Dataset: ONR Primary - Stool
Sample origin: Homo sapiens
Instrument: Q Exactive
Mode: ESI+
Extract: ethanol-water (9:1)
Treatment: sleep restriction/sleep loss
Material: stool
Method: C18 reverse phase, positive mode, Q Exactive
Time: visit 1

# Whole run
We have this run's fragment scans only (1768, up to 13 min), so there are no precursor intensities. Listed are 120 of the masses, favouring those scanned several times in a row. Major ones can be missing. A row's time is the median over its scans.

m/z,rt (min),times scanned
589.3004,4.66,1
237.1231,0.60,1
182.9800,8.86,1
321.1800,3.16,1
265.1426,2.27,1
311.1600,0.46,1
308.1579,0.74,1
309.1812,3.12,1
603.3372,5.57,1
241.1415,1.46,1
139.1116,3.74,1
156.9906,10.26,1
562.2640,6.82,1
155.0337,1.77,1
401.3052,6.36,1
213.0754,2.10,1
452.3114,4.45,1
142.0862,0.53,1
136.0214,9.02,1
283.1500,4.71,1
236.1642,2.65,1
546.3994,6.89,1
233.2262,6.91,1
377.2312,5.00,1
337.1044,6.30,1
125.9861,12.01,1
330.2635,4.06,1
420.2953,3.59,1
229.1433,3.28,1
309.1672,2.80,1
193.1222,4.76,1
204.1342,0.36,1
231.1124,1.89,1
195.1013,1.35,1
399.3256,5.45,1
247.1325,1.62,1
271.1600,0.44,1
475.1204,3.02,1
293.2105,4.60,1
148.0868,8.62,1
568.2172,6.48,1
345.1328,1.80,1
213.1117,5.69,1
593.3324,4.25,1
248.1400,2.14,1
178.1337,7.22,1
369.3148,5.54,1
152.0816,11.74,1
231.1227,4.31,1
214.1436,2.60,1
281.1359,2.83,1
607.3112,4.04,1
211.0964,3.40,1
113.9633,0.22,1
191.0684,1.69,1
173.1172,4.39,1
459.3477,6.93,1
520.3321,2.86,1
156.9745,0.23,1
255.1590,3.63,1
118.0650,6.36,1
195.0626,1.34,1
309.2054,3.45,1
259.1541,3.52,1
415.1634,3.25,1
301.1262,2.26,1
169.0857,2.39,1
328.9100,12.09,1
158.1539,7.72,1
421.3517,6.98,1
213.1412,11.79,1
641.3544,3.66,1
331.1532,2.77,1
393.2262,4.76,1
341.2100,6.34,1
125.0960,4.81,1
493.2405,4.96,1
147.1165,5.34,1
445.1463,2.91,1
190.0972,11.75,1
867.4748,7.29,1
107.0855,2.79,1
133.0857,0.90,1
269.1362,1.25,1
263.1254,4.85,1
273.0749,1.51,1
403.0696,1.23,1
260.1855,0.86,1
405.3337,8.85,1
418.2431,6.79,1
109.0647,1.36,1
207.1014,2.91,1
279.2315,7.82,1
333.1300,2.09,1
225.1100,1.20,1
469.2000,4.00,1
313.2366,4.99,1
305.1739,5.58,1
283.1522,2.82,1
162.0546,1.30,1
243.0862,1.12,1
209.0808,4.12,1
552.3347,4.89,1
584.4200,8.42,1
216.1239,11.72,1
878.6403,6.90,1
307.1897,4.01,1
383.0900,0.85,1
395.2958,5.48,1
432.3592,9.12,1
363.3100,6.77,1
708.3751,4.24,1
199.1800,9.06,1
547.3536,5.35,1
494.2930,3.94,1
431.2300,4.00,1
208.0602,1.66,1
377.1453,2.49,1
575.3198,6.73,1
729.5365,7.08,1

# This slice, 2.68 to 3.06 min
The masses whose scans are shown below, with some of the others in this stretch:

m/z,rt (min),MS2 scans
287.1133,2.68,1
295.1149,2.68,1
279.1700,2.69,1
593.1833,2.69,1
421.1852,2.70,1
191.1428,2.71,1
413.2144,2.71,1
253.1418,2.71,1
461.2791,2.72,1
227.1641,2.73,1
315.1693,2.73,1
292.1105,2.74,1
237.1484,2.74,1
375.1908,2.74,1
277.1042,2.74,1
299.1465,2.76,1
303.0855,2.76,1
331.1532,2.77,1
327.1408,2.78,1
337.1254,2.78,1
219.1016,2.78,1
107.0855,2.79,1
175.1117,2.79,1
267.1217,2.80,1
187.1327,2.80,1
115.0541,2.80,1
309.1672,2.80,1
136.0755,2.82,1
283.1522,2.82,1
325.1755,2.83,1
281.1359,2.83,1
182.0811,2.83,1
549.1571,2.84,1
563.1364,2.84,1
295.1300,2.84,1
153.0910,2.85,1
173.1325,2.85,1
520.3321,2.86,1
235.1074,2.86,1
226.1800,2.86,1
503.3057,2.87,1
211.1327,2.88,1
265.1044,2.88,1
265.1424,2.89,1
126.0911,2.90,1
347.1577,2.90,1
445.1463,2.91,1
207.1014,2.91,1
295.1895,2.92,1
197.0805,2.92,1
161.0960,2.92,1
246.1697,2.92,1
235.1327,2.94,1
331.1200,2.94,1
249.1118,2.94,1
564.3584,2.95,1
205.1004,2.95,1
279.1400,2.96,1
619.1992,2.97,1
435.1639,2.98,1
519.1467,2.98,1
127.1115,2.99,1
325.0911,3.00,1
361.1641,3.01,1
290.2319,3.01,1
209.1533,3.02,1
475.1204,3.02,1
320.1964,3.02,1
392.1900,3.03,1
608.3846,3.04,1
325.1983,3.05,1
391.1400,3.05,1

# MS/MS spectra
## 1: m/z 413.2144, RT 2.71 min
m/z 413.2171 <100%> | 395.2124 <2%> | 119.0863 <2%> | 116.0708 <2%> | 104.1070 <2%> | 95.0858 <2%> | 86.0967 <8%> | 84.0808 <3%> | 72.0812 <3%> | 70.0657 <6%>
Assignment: Fragments with one fitting formula: 116.0708 C5H10NO2+, 104.1070 C5H14NO+, 95.0858 C7H11+, 86.0967 C5H12N+, 84.0808 C5H10N+, 72.0812 C4H10N+, 70.0657 C4H8N+.

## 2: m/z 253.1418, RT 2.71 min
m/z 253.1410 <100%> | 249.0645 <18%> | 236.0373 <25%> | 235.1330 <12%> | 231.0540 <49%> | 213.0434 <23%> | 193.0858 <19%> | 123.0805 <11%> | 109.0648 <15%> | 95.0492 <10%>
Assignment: Fragments with one fitting formula: 123.0805 C8H11O+, 109.0648 C7H9O+, 95.0492 C6H7O+.

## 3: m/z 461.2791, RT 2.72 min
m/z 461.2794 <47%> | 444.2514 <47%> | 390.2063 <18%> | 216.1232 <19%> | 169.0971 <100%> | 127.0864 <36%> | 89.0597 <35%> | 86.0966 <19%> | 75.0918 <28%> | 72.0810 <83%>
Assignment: Tentative composition C29H37N2O3+.
Ranked candidates for C29H36N2O3 [M+H]+: COc1cccc(C(=Cc2cccc(OCCN(C)C)c2)c2cccc(OCCN(C)C)c2)c1: 7%; COc1ccc(C(=Cc2cccc(OCCN(C)C)c2)c2cccc(OCCN(C)C)c2)cc1: 7%; CN(C)CCOc1cccc(C=C(c2ccc(CO)cc2)c2cccc(OCCN(C)C)c2)c1: 5%; other: 81%
Peak formulas, by exact mass: 72.0810: C4H10N+; 75.0918: C3H11N2+; 86.0966: C5H12N+; 127.0864: C6H11N2O+; 169.0971: C8H13N2O2+; 390.2063: C25H28NO3+; 461.2794: precursor

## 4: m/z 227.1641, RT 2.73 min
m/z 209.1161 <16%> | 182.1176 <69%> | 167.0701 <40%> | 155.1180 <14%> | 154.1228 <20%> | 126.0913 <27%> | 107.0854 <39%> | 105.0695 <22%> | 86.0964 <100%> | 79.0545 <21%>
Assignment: Fragments with one fitting formula: 155.1180 C8H15N2O+, 154.1228 C9H16NO+, 107.0854 C8H11+, 79.0545 C6H7+.

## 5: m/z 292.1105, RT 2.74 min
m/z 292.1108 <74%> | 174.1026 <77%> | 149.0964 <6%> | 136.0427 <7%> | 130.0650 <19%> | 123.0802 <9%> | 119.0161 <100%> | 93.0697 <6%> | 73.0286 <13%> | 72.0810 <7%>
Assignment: Tentative composition C14H18N3O2S+.
Peak formulas, by exact mass: 72.0810: C4H10N+; 73.0286: C3H5O2+; 93.0697: C7H9+; 119.0161: C4H7O2S+; 123.0802: C8H11O+; 130.0650: C9H8N+; 136.0427: C4H10NO2S+; 149.0964: C10H13O+; 174.1026: C10H12N3+; 292.1108: precursor

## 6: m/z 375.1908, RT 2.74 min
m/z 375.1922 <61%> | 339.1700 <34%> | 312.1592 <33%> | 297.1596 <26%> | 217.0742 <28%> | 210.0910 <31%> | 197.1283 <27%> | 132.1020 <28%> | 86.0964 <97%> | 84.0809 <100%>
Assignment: Ion C20H27N2O5+, likely [M+H]+ of C20H26N2O5; structure open. A better scan would help confirm this.
Peak formulas, by exact mass: 84.0809: C5H10N+; 86.0964: C5H12N+; 132.1020: C6H14NO2+; 197.1283: C10H17N2O2+; 210.0910: C14H12NO+; 217.0742: C12H11NO3+•; 297.1596: C18H21N2O2+; 312.1592: C19H22NO3+; 339.1700: C20H23N2O3+; 375.1922: precursor

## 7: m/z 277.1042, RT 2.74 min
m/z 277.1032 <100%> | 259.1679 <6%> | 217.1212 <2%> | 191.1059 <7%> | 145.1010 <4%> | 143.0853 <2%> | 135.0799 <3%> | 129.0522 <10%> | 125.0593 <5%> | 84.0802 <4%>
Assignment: Fragments with one fitting formula: 145.1010 C11H13+, 125.0593 C7H9O2+, 84.0802 C5H10N+.

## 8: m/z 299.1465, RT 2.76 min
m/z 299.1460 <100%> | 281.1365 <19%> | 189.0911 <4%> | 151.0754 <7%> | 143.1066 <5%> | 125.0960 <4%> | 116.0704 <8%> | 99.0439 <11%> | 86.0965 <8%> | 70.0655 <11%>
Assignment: Neutral losses: H2O to 281.1365. Fragments with one fitting formula: 143.1066 C8H15O2+, 125.0960 C8H13O+, 116.0704 C5H10NO2+, 99.0439 C5H7O2+, 86.0965 C5H12N+, 70.0655 C4H8N+.

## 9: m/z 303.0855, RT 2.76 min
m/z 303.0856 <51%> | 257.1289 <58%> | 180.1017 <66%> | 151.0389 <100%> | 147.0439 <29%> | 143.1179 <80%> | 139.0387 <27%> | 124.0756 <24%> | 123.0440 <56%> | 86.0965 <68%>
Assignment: Fragments with one fitting formula: 143.1179 C7H15N2O+, 139.0387 C7H7O3+, 124.0756 C7H10NO+, 123.0440 C7H7O2+, 86.0965 C5H12N+.

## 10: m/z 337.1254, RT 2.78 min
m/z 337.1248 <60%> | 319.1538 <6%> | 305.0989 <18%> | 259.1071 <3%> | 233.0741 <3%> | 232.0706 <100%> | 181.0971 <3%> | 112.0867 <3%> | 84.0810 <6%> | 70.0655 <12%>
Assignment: Neutral losses: CH4O to 305.0989. Fragments with one fitting formula: 84.0810 C5H10N+, 70.0655 C4H8N+.

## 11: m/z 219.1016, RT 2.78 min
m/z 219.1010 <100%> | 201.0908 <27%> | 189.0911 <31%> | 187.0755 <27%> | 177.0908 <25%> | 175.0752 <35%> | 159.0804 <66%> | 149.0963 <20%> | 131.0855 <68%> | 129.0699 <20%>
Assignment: Ion C13H15O3+, likely [M+H-H2O]+ of C13H16O4; structure open. A better scan would help confirm this.
Peak formulas, by exact mass: 129.0699: C10H9+; 131.0855: C10H11+; 149.0963: C10H13O+; 159.0804: C11H11O+; 175.0752: C11H11O2+; 177.0908: C11H13O2+; 187.0755: C12H11O2+; 189.0911: C12H13O2+; 201.0908: C13H13O2+; 219.1010: precursor

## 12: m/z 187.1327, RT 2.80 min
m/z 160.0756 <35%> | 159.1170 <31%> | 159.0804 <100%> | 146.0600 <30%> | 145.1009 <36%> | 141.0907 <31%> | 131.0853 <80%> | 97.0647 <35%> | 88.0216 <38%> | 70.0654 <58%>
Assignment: Neutral losses: C2H6O to 141.0907. Fragments with one fitting formula: 141.0907 C8H13O2+, 97.0647 C6H9O+.

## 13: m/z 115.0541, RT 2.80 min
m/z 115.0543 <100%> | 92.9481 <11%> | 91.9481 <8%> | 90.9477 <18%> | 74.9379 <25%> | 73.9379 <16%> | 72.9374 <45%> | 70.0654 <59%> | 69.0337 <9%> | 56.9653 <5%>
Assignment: Unknown.

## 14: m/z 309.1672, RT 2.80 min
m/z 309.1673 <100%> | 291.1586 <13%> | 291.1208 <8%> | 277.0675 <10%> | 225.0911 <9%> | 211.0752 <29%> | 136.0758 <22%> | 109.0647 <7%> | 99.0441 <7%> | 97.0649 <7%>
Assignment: Fragments with one fitting formula: 136.0758 C8H10NO+, 109.0647 C7H9O+, 99.0441 C5H7O2+, 97.0649 C6H9O+.

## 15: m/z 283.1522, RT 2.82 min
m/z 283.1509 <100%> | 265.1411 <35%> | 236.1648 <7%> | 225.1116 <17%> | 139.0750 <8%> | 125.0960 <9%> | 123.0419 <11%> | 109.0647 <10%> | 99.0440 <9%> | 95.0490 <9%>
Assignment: Neutral losses: H2O to 265.1411. Fragments with one fitting formula: 125.0960 C8H13O+, 109.0647 C7H9O+, 99.0440 C5H7O2+, 95.0490 C6H7O+.

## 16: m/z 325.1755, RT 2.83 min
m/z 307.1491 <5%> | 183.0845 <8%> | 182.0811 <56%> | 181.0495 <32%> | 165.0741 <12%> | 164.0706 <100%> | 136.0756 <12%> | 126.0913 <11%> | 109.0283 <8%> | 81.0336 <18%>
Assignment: Ion C16H25N2O5+, likely [M+H]+ of C16H24N2O5; structure open. This ion alone may not settle the call.
Peak formulas, by exact mass: 81.0336: C5H5O+; 109.0283: C6H5O2+; 126.0913: C7H12NO+; 136.0756: C8H10NO+; 164.0706: C9H10NO2+; 181.0495: C9H9O4+; 182.0811: C9H12NO3+

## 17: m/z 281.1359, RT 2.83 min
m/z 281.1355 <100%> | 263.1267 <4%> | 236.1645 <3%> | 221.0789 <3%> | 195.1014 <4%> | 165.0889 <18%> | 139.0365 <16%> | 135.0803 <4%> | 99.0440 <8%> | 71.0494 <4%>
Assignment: Ion C13H22NaO5+, likely [M+Na]+ of C13H22O5; structure open.
Peak formulas, by exact mass: 71.0494: C4H7O+; 99.0440: C5H7O2+; 135.0803: C9H11O+; 139.0365: C5H8NaO3+; 165.0889: C8H14NaO2+; 195.1014: C11H15O3+; 221.0789: C10H14NaO4+; 281.1355: precursor

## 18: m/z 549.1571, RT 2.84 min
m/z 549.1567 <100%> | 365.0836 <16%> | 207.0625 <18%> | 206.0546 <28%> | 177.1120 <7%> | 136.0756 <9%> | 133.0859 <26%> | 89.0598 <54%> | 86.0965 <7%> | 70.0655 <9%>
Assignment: Fragments with one fitting formula: 136.0756 C8H10NO+, 133.0859 C6H13O3+, 89.0598 C4H9O2+, 86.0965 C5H12N+, 70.0655 C4H8N+.

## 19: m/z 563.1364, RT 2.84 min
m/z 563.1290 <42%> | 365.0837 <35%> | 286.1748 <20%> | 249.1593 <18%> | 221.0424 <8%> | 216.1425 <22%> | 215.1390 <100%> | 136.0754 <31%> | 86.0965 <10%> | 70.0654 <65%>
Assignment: Ranked ion formulas (unconfirmed): C22H31N2O11S2+, score 0.27. Fragments with one fitting formula: 136.0754 C8H10NO+, 86.0965 C5H12N+, 70.0654 C4H8N+.

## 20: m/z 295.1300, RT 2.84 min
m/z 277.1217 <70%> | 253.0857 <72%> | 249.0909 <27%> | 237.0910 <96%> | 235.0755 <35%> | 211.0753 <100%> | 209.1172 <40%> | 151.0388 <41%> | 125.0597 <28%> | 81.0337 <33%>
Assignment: Fragments with one fitting formula: 125.0597 C7H9O2+, 81.0337 C5H5O+.

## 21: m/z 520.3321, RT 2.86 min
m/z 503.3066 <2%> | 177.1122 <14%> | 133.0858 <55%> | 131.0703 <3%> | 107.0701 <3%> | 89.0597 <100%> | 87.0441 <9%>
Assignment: C22H46O12, seen as [M+NH4]+. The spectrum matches undecaethylene glycol, OCCOCCOCCOCCOCCOCCOCCOCCOCCOCCOCCO (MSI level 2).
Peak formulas, by exact mass: 87.0441: C4H7O2+; 89.0597: C4H9O2+ (piece *CCOCCO); 131.0703: C6H11O3+; 133.0858: C6H13O3+ (piece *CCOCCOCCO); 177.1122: C8H17O4+ (piece *CCOCCOCCOCCO); 503.3066: C22H47O12+

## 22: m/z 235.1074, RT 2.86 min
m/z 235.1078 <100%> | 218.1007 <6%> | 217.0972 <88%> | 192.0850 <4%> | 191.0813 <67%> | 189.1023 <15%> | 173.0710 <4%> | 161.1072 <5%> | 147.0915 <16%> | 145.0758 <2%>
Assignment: [M+H]+ of C12H14N2O3; best candidate, uncertain: 4-(2-hydroxyethyl)-6,7-dimethyl-1H-quinoxaline-2,3-dione, Cc1cc2[nH]c(=O)c(=O)n(CCO)c2cc1C.
Ranked candidates for C12H14N2O3 [M+H]+: 4-(2-hydroxyethyl)-6,7-dimethyl-1H-quinoxaline-2,3-dione, Cc1cc2[nH]c(=O)c(=O)n(CCO)c2cc1C: 56%; other: 44%
Peak formulas, by exact mass: 147.0915: C9H11N2+; 161.1072: C10H13N2+; 173.0710: C10H9N2O+; 189.1023: C11H13N2O+; 191.0813: C10H11N2O2+; 217.0972: C12H13N2O2+; 235.1078: precursor

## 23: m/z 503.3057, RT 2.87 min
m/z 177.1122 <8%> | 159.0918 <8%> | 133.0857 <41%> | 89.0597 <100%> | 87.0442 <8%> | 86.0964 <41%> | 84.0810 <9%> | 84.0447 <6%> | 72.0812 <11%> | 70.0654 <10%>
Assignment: Comes out with scan 21, and the two masses fit one molecule, C22H46O12, as [M+NH4]+ there and [M+H]+ here. From this scan alone: Fragments with one fitting formula: 159.0918 C10H11N2+, 133.0857 C6H13O3+, 89.0597 C4H9O2+, 87.0442 C4H7O2+, 86.0964 C5H12N+, 84.0810 C5H10N+, 84.0447 C4H6NO+, 72.0812 C4H10N+, 70.0654 C4H8N+.

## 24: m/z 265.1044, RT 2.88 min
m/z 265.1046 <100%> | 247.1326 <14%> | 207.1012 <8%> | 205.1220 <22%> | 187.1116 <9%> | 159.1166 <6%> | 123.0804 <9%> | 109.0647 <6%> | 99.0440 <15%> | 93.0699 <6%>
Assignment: Ion C12H18NaO5+, likely [M+Na]+ of C12H18O5; structure open.
Peak formulas, by exact mass: 93.0699: C7H9+; 99.0440: C5H7O2+; 109.0647: C7H9O+; 123.0804: C8H11O+; 207.1012: C12H15O3+; 265.1046: precursor

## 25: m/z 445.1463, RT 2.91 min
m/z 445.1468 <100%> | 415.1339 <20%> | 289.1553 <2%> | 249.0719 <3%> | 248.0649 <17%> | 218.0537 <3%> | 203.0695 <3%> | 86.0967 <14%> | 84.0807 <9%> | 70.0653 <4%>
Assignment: Fragments with one fitting formula: 86.0967 C5H12N+, 84.0807 C5H10N+, 70.0653 C4H8N+.

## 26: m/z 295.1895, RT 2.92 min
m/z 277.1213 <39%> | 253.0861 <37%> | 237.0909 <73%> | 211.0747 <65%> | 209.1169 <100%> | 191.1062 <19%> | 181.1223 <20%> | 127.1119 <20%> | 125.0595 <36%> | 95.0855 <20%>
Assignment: Tentative composition C17H27O4+.
Peak formulas, by exact mass: 95.0855: C7H11+; 125.0595: C7H9O2+; 127.1119: C8H15O+; 181.1223: C11H17O2+; 191.1062: C12H15O2+; 209.1169: C12H17O3+

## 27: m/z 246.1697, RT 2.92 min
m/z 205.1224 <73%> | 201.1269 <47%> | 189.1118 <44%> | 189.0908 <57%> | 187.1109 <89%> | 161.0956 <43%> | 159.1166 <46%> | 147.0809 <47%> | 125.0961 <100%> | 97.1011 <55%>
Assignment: Tentative composition C12H24NO4+.
Peak formulas, by exact mass: 97.1011: C7H13+; 125.0961: C8H13O+; 147.0809: C10H11O+; 161.0956: C11H13O+; 189.1118: C9H17O4+

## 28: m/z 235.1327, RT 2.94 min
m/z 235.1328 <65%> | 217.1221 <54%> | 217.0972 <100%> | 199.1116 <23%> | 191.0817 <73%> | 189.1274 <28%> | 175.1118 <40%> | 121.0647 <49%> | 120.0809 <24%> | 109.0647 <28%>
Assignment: Neutral losses: H2O to 217.1221, 2 H2O to 199.1116, CH2O2 to 189.1274, C2H4O2 to 175.1118. Fragments with one fitting formula: 121.0647 C8H9O+, 109.0647 C7H9O+.

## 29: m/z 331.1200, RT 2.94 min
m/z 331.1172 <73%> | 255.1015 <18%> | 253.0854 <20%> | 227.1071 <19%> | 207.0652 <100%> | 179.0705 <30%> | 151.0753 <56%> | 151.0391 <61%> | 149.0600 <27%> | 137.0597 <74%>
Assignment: No confident match or formula.

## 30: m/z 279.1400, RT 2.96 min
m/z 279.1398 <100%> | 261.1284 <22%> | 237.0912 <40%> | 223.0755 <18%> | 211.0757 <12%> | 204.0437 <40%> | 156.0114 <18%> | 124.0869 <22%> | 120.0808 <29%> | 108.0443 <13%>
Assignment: Fragments with one fitting formula: 124.0869 C6H10N3+.

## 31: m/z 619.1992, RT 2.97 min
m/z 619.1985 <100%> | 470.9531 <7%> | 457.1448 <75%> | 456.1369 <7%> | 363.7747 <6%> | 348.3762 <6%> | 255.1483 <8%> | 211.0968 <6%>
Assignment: Ion C28H36NaO14+, likely [M+Na]+ of C28H36O14; structure open.

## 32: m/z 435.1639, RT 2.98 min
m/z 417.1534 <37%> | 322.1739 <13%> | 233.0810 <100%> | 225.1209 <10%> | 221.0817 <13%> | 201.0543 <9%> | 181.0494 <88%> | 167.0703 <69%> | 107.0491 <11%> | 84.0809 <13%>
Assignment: Neutral losses: H2O to 417.1534. Fragments with one fitting formula: 107.0491 C7H7O+, 84.0809 C5H10N+.

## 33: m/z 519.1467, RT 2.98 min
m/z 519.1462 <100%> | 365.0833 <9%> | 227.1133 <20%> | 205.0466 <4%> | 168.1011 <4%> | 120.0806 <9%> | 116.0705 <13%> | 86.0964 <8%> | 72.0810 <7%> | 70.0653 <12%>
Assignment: Fragments with one fitting formula: 120.0806 C8H10N+, 116.0705 C5H10NO2+, 86.0964 C5H12N+, 72.0810 C4H10N+, 70.0653 C4H8N+.

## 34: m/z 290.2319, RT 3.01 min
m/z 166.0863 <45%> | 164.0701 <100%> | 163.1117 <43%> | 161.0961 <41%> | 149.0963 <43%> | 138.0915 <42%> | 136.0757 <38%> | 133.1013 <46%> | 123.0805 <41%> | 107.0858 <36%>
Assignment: No confident match or formula.

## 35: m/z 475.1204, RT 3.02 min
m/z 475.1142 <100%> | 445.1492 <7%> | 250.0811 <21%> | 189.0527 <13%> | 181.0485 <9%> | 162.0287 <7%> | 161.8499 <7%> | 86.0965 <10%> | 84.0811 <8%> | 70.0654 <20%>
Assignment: Fragments with one fitting formula: 86.0965 C5H12N+, 84.0811 C5H10N+, 70.0654 C4H8N+.

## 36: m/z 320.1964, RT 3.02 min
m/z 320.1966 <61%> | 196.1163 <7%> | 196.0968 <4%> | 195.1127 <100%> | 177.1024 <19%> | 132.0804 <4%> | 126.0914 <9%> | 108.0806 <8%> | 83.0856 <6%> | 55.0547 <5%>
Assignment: Ranked ion formulas (unconfirmed): C17H26N3O3+, score 0.76. Top candidate: [M+H]+ of C17H25N3O3. Under C17H26N3O3+: assigned product ions: 196.0968 C10H14NO3+, 195.1127 C10H15N2O2+, 177.1024 C10H13N2O+, 126.0914 C7H12NO+, 108.0806 C7H10N+, 83.0856 C6H11+, 55.0547 C4H7+.

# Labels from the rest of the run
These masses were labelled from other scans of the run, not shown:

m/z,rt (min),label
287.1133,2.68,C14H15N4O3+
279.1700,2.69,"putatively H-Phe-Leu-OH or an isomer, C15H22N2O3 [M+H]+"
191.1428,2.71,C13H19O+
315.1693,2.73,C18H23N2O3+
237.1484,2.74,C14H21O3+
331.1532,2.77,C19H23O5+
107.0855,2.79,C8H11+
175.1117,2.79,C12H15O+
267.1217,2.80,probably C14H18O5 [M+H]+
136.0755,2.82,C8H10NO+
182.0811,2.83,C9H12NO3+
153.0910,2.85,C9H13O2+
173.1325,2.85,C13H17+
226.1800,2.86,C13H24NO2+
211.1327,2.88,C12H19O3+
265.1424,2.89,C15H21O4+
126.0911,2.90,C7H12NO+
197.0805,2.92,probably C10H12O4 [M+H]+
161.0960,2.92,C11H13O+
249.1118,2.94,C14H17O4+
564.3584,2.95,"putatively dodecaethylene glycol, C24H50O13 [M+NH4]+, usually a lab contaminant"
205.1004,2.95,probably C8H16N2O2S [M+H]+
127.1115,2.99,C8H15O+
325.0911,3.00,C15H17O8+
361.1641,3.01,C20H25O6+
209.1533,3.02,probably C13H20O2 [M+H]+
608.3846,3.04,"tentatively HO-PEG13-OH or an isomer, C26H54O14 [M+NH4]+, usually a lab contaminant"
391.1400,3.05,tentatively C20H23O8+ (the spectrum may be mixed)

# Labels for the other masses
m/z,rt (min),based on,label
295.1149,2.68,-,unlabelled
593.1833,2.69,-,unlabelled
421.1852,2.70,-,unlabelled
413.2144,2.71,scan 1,unlabelled
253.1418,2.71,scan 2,unlabelled
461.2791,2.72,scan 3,tentatively C29H37N2O3+
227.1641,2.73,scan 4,unlabelled
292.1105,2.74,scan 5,tentatively C14H18N3O2S+
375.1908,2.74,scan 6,probably C20H26N2O5 [M+H]+
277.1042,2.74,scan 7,unlabelled
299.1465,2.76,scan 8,unlabelled
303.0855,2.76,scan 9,unlabelled
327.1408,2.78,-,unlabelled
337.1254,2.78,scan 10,unlabelled
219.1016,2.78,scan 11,probably C13H16O4 [M+H-H2O]+
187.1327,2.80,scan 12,unlabelled
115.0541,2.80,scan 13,unlabelled
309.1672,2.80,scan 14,unlabelled
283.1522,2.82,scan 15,unlabelled
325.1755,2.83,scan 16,probably C16H24N2O5 [M+H]+
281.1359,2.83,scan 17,probably C13H22O5 [M+Na]+
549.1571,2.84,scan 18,unlabelled
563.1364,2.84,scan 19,unlabelled
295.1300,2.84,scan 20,unlabelled
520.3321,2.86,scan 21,"putatively undecaethylene glycol, C22H46O12 [M+NH4]+, usually a lab contaminant"
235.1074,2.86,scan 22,"tentatively 4-(2-hydroxyethyl)-6,7-dimethyl-1H-quinoxaline-2,3-dione, C12H14N2O3 [M+H]+"
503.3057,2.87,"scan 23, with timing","probably [M+H]+ of the molecule that gives 520.3321 (putatively undecaethylene glycol), usually a lab contaminant"
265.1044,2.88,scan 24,probably C12H18O5 [M+Na]+
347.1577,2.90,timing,probably [M+Na]+ of the molecule that gives 325.1755 (C16H24N2O5)
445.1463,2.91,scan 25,unlabelled
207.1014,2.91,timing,probably [M+H-2H2O]+ of the molecule that gives 265.1044 (C12H18O5)
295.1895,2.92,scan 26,tentatively C17H27O4+
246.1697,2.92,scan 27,tentatively C12H24NO4+
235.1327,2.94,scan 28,unlabelled
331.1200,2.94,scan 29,unlabelled
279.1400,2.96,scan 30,unlabelled
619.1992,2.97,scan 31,probably C28H36O14 [M+Na]+
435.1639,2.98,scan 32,unlabelled
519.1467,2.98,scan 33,unlabelled
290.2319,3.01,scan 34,unlabelled
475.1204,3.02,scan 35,unlabelled
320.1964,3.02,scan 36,unlabelled
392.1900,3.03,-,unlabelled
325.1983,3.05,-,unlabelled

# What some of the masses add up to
- At 2.83 min, 2 masses probably come from one molecule, C16H24N2O5: 325.1755 [M+H]+ and 347.1577 [M+Na]+.
- At 2.86 min, 2 masses probably come from one molecule, putatively undecaethylene glycol (C22H46O12), usually a lab contaminant: 520.3321 [M+NH4]+ and 503.3057 [M+H]+.
- At 2.88 min, 2 masses probably come from one molecule, C12H18O5: 265.1044 [M+Na]+ and 207.1014 [M+H-2H2O]+.